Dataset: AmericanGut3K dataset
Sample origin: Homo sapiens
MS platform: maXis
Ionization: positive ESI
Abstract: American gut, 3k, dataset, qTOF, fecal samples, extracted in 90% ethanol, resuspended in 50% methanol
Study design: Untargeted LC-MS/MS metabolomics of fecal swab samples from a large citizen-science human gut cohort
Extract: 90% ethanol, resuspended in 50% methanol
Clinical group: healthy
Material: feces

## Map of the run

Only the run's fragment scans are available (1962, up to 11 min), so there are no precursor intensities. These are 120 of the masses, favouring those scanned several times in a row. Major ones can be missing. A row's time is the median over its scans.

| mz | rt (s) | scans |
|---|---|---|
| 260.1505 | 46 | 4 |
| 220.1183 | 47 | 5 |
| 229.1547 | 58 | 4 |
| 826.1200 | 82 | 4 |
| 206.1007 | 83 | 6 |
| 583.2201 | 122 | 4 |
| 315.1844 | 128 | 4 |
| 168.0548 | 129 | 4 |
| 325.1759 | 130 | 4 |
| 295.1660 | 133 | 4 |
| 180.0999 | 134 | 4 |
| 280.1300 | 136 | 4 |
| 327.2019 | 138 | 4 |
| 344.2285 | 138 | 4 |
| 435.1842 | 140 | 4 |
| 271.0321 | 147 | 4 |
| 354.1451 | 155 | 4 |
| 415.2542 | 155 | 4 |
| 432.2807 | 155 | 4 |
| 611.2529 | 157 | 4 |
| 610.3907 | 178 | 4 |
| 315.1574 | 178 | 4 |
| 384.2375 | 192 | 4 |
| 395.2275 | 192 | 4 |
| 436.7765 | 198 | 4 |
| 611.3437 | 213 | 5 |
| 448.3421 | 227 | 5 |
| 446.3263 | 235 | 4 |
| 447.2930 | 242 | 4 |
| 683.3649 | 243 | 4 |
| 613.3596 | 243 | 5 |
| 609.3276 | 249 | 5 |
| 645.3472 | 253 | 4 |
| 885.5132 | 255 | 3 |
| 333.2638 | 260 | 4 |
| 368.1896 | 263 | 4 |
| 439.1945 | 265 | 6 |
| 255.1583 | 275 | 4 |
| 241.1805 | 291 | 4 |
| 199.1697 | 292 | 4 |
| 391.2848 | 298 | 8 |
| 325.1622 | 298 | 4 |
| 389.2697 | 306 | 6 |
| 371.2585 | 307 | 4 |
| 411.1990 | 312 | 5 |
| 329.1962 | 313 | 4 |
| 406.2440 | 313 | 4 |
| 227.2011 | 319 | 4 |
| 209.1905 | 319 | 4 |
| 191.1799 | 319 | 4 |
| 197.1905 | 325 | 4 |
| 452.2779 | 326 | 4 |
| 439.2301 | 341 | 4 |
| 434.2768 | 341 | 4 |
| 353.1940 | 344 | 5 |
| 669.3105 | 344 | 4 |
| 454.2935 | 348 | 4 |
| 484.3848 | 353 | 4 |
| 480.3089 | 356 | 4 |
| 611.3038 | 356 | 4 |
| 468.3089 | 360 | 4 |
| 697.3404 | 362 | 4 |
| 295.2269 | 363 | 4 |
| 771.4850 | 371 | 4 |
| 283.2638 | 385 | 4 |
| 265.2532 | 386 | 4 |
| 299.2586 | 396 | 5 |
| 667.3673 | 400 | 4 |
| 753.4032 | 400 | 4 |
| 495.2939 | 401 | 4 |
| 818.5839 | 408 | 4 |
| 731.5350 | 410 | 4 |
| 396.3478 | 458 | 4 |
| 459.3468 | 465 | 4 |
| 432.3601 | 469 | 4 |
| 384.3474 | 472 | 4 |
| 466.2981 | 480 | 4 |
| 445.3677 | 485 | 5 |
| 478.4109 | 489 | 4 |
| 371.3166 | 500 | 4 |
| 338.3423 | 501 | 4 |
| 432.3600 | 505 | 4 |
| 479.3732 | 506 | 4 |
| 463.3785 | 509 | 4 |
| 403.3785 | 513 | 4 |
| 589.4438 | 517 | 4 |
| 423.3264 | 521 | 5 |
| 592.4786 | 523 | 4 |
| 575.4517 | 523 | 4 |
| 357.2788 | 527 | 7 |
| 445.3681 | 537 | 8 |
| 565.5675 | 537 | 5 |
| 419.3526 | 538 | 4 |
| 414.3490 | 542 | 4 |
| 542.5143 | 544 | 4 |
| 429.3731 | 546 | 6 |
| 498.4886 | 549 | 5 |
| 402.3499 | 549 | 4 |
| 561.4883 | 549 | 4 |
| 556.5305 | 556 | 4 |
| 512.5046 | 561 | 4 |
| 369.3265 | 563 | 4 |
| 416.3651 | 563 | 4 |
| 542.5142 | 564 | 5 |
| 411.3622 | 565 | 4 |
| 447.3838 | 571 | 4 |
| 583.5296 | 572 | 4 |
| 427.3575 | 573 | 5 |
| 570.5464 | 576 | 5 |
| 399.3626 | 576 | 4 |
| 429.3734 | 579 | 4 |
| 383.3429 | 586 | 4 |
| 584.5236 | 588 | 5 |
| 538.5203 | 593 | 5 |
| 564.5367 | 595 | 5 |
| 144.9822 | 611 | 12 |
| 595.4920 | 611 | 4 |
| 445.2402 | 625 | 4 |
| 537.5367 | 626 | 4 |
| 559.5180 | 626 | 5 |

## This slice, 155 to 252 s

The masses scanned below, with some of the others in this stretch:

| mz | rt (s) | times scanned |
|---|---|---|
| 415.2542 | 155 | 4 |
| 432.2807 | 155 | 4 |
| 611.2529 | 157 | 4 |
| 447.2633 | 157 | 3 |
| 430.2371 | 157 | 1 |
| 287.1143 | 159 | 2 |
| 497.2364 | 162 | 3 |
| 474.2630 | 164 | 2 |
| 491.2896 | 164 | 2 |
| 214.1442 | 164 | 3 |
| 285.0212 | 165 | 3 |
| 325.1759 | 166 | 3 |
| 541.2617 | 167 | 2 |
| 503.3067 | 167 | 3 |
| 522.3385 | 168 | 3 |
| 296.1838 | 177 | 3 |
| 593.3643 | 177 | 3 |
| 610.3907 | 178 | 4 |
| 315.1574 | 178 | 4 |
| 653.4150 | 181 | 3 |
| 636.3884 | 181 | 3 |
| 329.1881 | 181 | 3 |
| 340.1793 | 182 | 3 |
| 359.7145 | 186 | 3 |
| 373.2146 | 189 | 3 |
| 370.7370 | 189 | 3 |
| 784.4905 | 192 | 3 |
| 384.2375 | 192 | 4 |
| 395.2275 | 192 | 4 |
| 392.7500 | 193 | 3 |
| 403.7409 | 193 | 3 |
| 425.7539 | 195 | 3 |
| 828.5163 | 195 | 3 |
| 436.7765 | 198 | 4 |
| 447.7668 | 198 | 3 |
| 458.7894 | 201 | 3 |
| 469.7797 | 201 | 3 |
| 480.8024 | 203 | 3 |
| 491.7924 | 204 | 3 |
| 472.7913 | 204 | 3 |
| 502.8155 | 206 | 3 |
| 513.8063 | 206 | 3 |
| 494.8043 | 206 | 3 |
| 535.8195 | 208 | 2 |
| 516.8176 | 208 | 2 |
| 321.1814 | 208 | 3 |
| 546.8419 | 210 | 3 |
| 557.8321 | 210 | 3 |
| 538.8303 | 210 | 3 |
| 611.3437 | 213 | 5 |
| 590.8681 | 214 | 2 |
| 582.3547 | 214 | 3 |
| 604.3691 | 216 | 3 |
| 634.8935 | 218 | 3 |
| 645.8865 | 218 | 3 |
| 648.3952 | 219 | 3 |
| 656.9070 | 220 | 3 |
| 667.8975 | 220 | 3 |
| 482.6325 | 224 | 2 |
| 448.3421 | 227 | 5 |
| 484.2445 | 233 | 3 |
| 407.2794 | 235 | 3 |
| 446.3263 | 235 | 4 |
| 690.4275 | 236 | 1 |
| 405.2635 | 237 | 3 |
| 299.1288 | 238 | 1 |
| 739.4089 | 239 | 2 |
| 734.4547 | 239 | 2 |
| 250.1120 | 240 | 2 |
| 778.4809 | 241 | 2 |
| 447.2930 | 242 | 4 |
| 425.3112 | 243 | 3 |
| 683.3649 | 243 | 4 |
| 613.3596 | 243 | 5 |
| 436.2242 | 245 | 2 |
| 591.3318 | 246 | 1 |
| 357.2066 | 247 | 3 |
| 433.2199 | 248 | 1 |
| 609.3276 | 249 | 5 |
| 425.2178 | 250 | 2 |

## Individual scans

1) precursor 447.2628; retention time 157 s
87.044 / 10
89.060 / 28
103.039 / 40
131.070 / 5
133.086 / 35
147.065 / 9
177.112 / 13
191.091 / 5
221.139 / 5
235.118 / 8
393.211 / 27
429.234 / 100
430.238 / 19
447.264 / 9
By mass alone: 133.086 C6H13O3+, 103.039 C4H7O3+, 89.060 C4H9O2+, 87.044 C4H7O2+.

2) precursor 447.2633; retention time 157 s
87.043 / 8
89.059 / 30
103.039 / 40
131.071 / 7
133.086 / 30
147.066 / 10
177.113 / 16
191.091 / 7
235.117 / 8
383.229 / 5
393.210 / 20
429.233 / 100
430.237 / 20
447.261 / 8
By mass alone: 133.086 C6H13O3+, 103.039 C4H7O3+, 89.059 C4H9O2+, 87.043 C4H7O2+.

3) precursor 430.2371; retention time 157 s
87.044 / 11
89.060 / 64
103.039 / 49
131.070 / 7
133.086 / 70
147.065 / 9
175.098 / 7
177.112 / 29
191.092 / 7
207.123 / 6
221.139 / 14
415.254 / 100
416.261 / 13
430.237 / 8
By mass alone: 133.086 C6H13O3+, 131.070 C6H11O3+, 103.039 C4H7O3+, 89.060 C4H9O2+, 87.044 C4H7O2+.

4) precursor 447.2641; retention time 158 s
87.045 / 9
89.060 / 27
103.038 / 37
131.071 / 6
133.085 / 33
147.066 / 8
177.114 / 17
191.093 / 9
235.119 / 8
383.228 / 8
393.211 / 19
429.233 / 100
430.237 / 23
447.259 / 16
By mass alone: 147.066 C7H7N4+, 89.060 C4H9O2+.

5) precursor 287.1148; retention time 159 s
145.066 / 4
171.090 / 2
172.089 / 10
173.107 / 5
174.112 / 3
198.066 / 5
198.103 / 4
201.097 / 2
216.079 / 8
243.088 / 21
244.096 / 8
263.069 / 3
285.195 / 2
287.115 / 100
Likely formula C14H14N4O3 ([M+H]+, ion C14H15N4O3+). Class: Pteridines and derivatives.
Candidates for C14H14N4O3 [M+H]+, with the chance of each:
  10-(2-hydroxyethyl)-7,8-dimethylbenzo[g]pteridine-2,4-dione, Cc1cc2nc3c(=O)[nH]c(=O)nc-3n(CCO)c2cc1C 0.48
  10-(methoxymethyl)-7,8-dimethylbenzo[g]pteridine-2,4-dione, COCn1c2nc(=O)[nH]c(=O)c-2nc2cc(C)c(C)cc21 0.04
  none of these 0.48
Annotated peaks:
  m/z 172.089 C12H12O+•
  m/z 173.107 C11H13N2+ loss of C3H2N2O3
  m/z 198.066 C11H8N3O+ loss of C3H7NO2
  m/z 198.103 C12H12N3+ loss of C2H3NO3
  m/z 243.088 C12H11N4O2+ loss of C2H4O
  m/z 287.115 C14H15N4O3+ (precursor)

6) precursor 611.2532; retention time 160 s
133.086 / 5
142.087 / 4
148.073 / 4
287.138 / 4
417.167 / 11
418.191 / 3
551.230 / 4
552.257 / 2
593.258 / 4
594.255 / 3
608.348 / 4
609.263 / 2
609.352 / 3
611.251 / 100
Losses from the precursor: C2H4O2 to 551.230. By mass alone: 133.086 C6H13O3+.

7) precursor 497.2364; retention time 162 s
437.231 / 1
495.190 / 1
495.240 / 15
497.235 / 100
Best ion formula, uncertain: C20H42KO11+. This ion alone may not settle the call.

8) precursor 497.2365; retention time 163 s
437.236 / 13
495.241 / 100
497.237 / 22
Best ion formula, uncertain: C20H42KO11+. This ion alone may not settle the call. Much of the strong signal is not assigned to this ion.

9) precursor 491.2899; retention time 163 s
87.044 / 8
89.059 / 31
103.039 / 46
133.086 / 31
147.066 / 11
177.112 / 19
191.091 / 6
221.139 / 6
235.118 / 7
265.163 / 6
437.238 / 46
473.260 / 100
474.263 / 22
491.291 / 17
By mass alone: 133.086 C6H13O3+, 103.039 C4H7O3+, 89.059 C4H9O2+, 87.044 C4H7O2+.

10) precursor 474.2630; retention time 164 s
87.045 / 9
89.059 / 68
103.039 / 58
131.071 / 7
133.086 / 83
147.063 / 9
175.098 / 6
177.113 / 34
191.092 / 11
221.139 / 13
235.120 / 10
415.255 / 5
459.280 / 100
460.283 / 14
By mass alone: 133.086 C6H13O3+, 131.071 C6H11O3+, 103.039 C4H7O3+, 89.059 C4H9O2+, 87.045 C4H7O2+.

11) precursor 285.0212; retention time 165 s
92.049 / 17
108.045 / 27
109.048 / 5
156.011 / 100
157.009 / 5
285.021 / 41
Likely Sulfachloropyridazine, Nc1ccc(S(=O)(=O)Nc2ccc(Cl)nn2)cc1 (C10H9ClN4O2S, [M+H]+). Class: Benzene and substituted derivatives.
Candidates for C10H9ClN4O2S [M+H]+, with the chance of each:
  Sulfachloropyridazine, Nc1ccc(S(=O)(=O)Nc2ccc(Cl)nn2)cc1 0.90
  Sulfaclozine, Nc1ccc(S(=O)(=O)Nc2cncc(Cl)n2)cc1 0.04
  none of these 0.06
Annotated peaks:
  m/z 92.049 C6H6N+ (*c1ccc(N)cc1)
  m/z 108.045 C6H6NO+ loss of C4H4ClN3OS
  m/z 156.011 C6H6NO2S+ (*S(=O)(=O)c1ccc(N)cc1)
  m/z 285.021 C10H10ClN4O2S+ (precursor)

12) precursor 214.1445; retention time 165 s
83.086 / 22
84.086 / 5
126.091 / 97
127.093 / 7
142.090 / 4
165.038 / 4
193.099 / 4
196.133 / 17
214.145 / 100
Likely formula C11H19NO3 ([M+H]+, ion C11H20NO3+). This scan alone may not settle the call.
Annotated peaks:
  m/z 83.086 C6H11+ loss of C5H9NO3
  m/z 126.091 C7H12NO+ loss of C4H8O2
  m/z 196.133 C11H18NO2+ loss of H2O
  m/z 214.145 C11H20NO3+ (precursor)

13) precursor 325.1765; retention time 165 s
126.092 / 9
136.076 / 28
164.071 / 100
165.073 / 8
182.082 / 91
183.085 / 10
The ion is C16H25N2O5+. This scan alone may not settle the call.
Annotated peaks:
  m/z 126.092 C7H12NO+ loss of C9H13NO4
  m/z 136.076 C8H10NO+ loss of C8H15NO4
  m/z 164.071 C9H10NO2+ loss of C7H15NO3
  m/z 182.082 C9H12NO3+ loss of C7H13NO2

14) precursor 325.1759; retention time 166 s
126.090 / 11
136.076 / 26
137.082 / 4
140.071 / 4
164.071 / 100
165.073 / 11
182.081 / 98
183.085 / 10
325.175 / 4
The ion is C16H25N2O5+. This scan alone may not settle the call.
Annotated peaks:
  m/z 126.090 C7H12NO+ loss of C9H13NO4
  m/z 136.076 C8H10NO+ loss of C8H15NO4
  m/z 140.071 C7H10NO2+ loss of C9H15NO3
  m/z 164.071 C9H10NO2+ loss of C7H15NO3
  m/z 182.081 C9H12NO3+ loss of C7H13NO2
  m/z 325.175 C16H25N2O5+ (precursor)

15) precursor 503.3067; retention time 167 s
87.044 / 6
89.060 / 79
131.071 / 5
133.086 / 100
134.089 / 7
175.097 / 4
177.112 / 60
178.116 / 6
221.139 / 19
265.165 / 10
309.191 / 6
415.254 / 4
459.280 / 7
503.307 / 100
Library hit: undecaethylene glycol; C22H46O12; [M+H]+; OCCOCCOCCOCCOCCOCCOCCOCCOCCOCCOCCO.
Annotated peaks:
  m/z 87.044 C4H7O2+
  m/z 89.060 C4H9O2+ (*CCOCCO)
  m/z 131.071 C6H11O3+
  m/z 133.086 C6H13O3+ (*CCOCCOCCO)
  m/z 175.097 C8H15O4+
  m/z 177.112 C8H17O4+ (*CCOCCOCCOCCO)
  m/z 221.139 C10H21O5+ (*CCOCCOCCOCCOCCO)
  m/z 265.165 C12H25O6+ (*CCOCCOCCOCCOCCOCCO)
  m/z 503.307 C22H47O12+ (precursor)

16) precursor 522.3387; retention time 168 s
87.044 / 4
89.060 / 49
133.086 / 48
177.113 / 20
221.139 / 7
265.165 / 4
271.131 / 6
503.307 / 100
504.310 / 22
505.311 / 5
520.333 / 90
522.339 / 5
By mass alone: 133.086 C6H13O3+, 89.060 C4H9O2+.

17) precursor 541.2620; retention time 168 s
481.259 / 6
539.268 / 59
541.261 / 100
Elutes with scan 15, and together they fit one molecule, C22H46O12, as [M+H]+ there and [M+K]+ here. So this ion is probably C22H46KO12+.

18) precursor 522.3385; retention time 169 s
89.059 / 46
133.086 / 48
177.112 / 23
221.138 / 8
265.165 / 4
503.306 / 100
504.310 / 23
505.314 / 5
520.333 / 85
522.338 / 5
By mass alone: 133.086 C6H13O3+, 89.059 C4H9O2+.

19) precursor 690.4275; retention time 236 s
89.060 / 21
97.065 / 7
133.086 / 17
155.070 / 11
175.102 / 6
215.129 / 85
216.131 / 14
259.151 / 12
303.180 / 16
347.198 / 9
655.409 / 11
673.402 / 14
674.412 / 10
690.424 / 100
The ion is C31H64NO15+. This scan alone may not settle the call.

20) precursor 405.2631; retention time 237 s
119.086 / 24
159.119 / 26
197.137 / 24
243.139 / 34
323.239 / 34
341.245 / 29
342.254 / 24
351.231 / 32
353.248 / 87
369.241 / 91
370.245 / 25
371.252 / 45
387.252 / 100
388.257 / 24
The ion is C24H37O5+.

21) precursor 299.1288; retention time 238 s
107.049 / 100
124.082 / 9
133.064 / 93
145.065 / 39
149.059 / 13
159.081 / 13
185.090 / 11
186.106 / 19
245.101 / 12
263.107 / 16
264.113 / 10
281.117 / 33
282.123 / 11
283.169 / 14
[M+H]+ of C18H18O4; probably Enterolactone, O=C1OCC(Cc2cccc(O)c2)C1Cc1cccc(O)c1 or a near isomer.
Candidates for C18H18O4 [M+H]+, with the chance of each:
  Enterolactone, O=C1OCC(Cc2cccc(O)c2)C1Cc1cccc(O)c1 0.35
  3,4-bis[(4-hydroxyphenyl)methyl]oxolan-2-one, O=C1OCC(Cc2ccc(O)cc2)C1Cc1ccc(O)cc1 0.04
  none of these 0.61
Annotated peaks:
  m/z 107.049 C7H7O+ loss of C11H12O3
  m/z 133.064 C9H9O+ loss of C9H10O3
  m/z 145.065 C10H9O+ loss of C8H10O3
  m/z 149.059 C9H9O2+ loss of C9H10O2
  m/z 159.081 C11H11O+ loss of C7H8O3
  m/z 263.107 C18H15O2+ loss of 2 H2O
  m/z 264.113 C18H16O2+•
  m/z 281.117 C18H17O3+ loss of H2O

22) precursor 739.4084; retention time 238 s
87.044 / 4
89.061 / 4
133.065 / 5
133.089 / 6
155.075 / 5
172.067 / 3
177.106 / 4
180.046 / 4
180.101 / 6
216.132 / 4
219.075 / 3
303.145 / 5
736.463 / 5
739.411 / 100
The ion is C33H64NaO16+. This ion alone may not settle the call.

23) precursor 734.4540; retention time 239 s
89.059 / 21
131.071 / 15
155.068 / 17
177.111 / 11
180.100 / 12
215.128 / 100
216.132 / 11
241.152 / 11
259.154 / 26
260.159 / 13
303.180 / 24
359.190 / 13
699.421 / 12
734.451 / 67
Likely formula C33H64O16 ([M+NH4]+, ion C33H68NO16+). This scan alone may not settle the call.
Candidates for C33H64O16 [M+NH4]+, with the chance of each:
  O=C(O)CCCCCCCC(=O)OCCOCCOCCOCCOCCOCCOCCOCCOCCOCCOCCOCCO (in silico) 0.16
  none of these 0.84
Annotated peaks:
  m/z 89.059 C4H9O2+
  m/z 131.071 C6H11O3+
  m/z 215.128 C11H19O4+
  m/z 259.154 C13H23O5+
  m/z 303.180 C15H27O6+
  m/z 359.190 C14H31O10+
  m/z 734.451 C33H68NO16+ (precursor)

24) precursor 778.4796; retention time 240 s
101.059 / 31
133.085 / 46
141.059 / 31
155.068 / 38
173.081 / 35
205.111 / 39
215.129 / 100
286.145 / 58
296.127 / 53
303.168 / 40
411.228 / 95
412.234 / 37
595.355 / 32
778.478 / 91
The ion is C35H72NO17+. This scan alone may not settle the call.

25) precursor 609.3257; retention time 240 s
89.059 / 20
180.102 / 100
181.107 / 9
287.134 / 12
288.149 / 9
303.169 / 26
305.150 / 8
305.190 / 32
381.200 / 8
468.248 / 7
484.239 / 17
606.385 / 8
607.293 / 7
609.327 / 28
Best ion formula, uncertain: C27H54KO12+. This ion alone may not settle the call.

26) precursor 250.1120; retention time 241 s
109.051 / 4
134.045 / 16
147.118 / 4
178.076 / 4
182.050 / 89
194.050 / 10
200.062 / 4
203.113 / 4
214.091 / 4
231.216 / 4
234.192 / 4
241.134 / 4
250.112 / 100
Likely formula C11H15N5S ([M+H]+, ion C11H16N5S+). This scan alone may not settle the call.
Candidates for C11H15N5S [M+H]+, with the chance of each:
  N-(3-methylbut-2-enyl)-2-methylsulfanyl-7H-purin-6-amine, CSc1nc(NCC=C(C)C)c2[nH]cnc2n1 0.17
  none of these 0.83
Annotated peaks:
  m/z 109.051 C4H5N4+ loss of C7H11NS
  m/z 134.045 C5H4N5+ loss of C6H12S
  m/z 182.050 C6H8N5S+ loss of C5H8
  m/z 194.050 C7H8N5S+ loss of C4H8
  m/z 250.112 C11H16N5S+ (precursor)

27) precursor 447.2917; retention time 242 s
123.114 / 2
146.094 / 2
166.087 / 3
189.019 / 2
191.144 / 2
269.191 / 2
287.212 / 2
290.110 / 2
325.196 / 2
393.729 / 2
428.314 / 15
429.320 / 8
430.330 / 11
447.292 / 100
Unknown.

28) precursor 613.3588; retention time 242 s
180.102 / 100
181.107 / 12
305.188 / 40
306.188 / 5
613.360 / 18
Best ion formula, uncertain: C33H49N4O7+.
Annotated peaks:
  m/z 180.102 C10H14NO2+
  m/z 305.188 C20H23N3+•
  m/z 613.360 C33H49N4O7+ (precursor)

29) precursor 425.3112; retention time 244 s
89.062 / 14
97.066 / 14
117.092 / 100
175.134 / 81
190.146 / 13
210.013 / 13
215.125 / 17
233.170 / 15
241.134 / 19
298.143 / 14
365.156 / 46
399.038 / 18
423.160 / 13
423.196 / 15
Best ion formula, uncertain: C21H45O8+.

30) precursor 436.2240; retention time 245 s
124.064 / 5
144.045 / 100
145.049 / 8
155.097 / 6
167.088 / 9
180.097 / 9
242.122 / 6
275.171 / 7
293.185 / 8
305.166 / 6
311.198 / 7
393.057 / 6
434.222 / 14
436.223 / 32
Likely formula C25H29N3O4 ([M+H]+, ion C25H30N3O4+).
Annotated peaks:
  m/z 144.045 C9H6NO+
  m/z 293.185 C16H25N2O3+ loss of C9H5NO
  m/z 305.166 C20H21N2O+ loss of C5H9NO3
  m/z 436.223 C25H30N3O4+ (precursor)

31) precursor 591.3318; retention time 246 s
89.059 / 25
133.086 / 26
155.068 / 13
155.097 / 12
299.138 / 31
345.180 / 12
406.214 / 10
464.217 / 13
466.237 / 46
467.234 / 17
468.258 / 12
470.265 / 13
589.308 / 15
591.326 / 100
Best ion formula, uncertain: C29H52O10P+. This scan alone may not settle the call.

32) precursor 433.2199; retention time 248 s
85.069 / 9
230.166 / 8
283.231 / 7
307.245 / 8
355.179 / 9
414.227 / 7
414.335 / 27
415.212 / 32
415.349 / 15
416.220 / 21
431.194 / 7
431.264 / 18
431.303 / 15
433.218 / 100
Best ion formula, uncertain: C22H34NaO7+.

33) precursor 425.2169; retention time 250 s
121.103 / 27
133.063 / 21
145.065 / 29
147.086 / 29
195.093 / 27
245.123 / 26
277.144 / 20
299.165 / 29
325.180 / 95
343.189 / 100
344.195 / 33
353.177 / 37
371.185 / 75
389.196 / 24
Best ion formula, uncertain: C22H33O8+.

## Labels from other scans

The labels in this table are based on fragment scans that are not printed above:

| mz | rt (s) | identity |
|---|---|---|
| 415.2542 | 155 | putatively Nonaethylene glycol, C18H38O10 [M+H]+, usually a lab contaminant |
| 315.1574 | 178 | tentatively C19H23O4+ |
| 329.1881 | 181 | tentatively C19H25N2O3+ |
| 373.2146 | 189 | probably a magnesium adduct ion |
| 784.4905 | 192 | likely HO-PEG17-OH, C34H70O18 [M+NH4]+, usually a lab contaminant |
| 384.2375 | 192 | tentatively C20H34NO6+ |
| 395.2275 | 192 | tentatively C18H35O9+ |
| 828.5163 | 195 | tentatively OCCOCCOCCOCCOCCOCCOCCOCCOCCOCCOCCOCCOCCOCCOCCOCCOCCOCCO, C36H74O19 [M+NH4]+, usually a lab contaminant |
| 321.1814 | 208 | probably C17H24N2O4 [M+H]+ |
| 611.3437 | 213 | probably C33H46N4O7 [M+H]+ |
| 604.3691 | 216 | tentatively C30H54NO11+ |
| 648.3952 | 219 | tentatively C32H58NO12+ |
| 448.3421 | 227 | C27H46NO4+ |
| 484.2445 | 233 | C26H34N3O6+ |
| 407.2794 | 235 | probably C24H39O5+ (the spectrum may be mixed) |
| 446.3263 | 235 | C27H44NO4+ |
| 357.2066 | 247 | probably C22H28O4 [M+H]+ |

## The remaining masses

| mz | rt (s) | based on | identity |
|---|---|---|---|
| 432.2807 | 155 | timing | probably [M+NH4]+ of the molecule that gives 415.2542 (putatively Nonaethylene glycol), usually a lab contaminant |
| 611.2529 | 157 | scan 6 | unknown |
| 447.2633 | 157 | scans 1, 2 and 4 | unknown |
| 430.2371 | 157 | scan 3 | unknown |
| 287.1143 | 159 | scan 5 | probably C14H14N4O3 [M+H]+ |
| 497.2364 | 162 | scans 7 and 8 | tentatively C20H42KO11+ |
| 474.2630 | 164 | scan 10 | unknown |
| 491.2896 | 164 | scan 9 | unknown |
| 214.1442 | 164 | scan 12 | probably C11H19NO3 [M+H]+ |
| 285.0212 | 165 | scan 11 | likely Sulfachloropyridazine, C10H9ClN4O2S [M+H]+, often an added standard |
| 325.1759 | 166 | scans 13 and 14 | probably C16H25N2O5+ |
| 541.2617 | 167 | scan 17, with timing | probably [M+K]+ of the molecule that gives 503.3067 (putatively undecaethylene glycol), usually a lab contaminant |
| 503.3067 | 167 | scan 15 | putatively undecaethylene glycol, C22H46O12 [M+H]+, usually a lab contaminant |
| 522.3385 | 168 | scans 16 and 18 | unknown |
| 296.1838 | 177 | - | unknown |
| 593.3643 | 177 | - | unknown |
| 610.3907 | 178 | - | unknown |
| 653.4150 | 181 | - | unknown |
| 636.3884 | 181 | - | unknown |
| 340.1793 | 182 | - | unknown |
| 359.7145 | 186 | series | likely a PEG-type polymer or detergent, one of a series 44.026 Da apart in neutral mass |
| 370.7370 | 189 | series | likely a PEG-type polymer or detergent, one of a series 44.026 Da apart in neutral mass |
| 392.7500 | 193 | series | likely a PEG-type polymer or detergent, one of a series 44.026 Da apart in neutral mass |
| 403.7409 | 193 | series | likely a PEG-type polymer or detergent, one of a series 44.026 Da apart in neutral mass |
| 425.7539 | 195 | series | likely a PEG-type polymer or detergent, one of a series 44.026 Da apart in neutral mass |
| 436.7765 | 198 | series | likely a PEG-type polymer or detergent, one of a series 44.026 Da apart in neutral mass |
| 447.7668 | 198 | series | likely a PEG-type polymer or detergent, one of a series 44.026 Da apart in neutral mass |
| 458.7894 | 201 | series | likely a PEG-type polymer or detergent, one of a series 44.026 Da apart in neutral mass |
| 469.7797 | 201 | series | likely a PEG-type polymer or detergent, one of a series 44.026 Da apart in neutral mass |
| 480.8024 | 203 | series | likely a PEG-type polymer or detergent, one of a series 44.026 Da apart in neutral mass |
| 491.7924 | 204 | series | likely a PEG-type polymer or detergent, one of a series 44.026 Da apart in neutral mass |
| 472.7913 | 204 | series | likely a PEG-type polymer or detergent, one of a series 44.026 Da apart in neutral mass |
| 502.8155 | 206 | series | likely a PEG-type polymer or detergent, one of a series 44.026 Da apart in neutral mass |
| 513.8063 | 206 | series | likely a PEG-type polymer or detergent, one of a series 44.026 Da apart in neutral mass |
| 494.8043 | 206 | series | likely a PEG-type polymer or detergent, one of a series 44.026 Da apart in neutral mass |
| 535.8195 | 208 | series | likely a PEG-type polymer or detergent, one of a series 44.026 Da apart in neutral mass |
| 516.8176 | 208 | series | likely a PEG-type polymer or detergent, one of a series 44.026 Da apart in neutral mass |
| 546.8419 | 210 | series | likely a PEG-type polymer or detergent, one of a series 44.026 Da apart in neutral mass |
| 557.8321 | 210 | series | likely a PEG-type polymer or detergent, one of a series 44.026 Da apart in neutral mass |
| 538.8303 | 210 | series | likely a PEG-type polymer or detergent, one of a series 44.026 Da apart in neutral mass |
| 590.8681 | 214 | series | likely a PEG-type polymer or detergent, one of a series 44.026 Da apart in neutral mass |
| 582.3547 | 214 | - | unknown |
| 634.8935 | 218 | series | likely a PEG-type polymer or detergent, one of a series 44.026 Da apart in neutral mass |
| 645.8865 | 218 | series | likely a PEG-type polymer or detergent, one of a series 44.026 Da apart in neutral mass |
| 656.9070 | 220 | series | likely a PEG-type polymer or detergent, one of a series 44.026 Da apart in neutral mass |
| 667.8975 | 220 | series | likely a PEG-type polymer or detergent, one of a series 44.026 Da apart in neutral mass |
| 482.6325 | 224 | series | likely a PEG-type polymer or detergent, one of a series 44.026 Da apart in neutral mass |
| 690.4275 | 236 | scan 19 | probably C31H64NO15+ |
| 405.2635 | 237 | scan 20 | probably C24H37O5+ |
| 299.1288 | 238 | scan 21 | likely Enterolactone or an isomer, C18H18O4 [M+H]+ |
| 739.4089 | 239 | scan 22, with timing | probably [M+Na]+ of the molecule that gives 734.4547 (C33H64O16) |
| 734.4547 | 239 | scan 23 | probably C33H64O16 [M+NH4]+ |
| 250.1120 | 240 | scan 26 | probably C11H15N5S [M+H]+ |
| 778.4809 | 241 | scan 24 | probably C35H72NO17+ |
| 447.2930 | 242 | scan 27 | unknown |
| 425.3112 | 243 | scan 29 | tentatively C21H45O8+ |
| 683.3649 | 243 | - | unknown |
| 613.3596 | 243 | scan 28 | tentatively C33H49N4O7+ |
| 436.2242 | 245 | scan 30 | probably C25H29N3O4 [M+H]+ |
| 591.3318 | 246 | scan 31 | tentatively C29H52O10P+ |
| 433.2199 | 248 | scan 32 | tentatively C22H34NaO7+ |
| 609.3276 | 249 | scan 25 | tentatively C27H54KO12+ |
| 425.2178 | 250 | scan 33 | tentatively C22H33O8+ |

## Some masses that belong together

- At 155 s, 2 masses probably come from one molecule, putatively Nonaethylene glycol (C18H38O10), usually a lab contaminant: 415.2542 [M+H]+ and 432.2807 [M+NH4]+.
- At 167 s, 2 masses probably come from one molecule, putatively undecaethylene glycol (C22H46O12), usually a lab contaminant: 503.3067 [M+H]+ and 541.2617 [M+K]+.
- At 239 s, 2 masses probably come from one molecule, C33H64O16: 734.4547 [M+NH4]+ and 739.4089 [M+Na]+.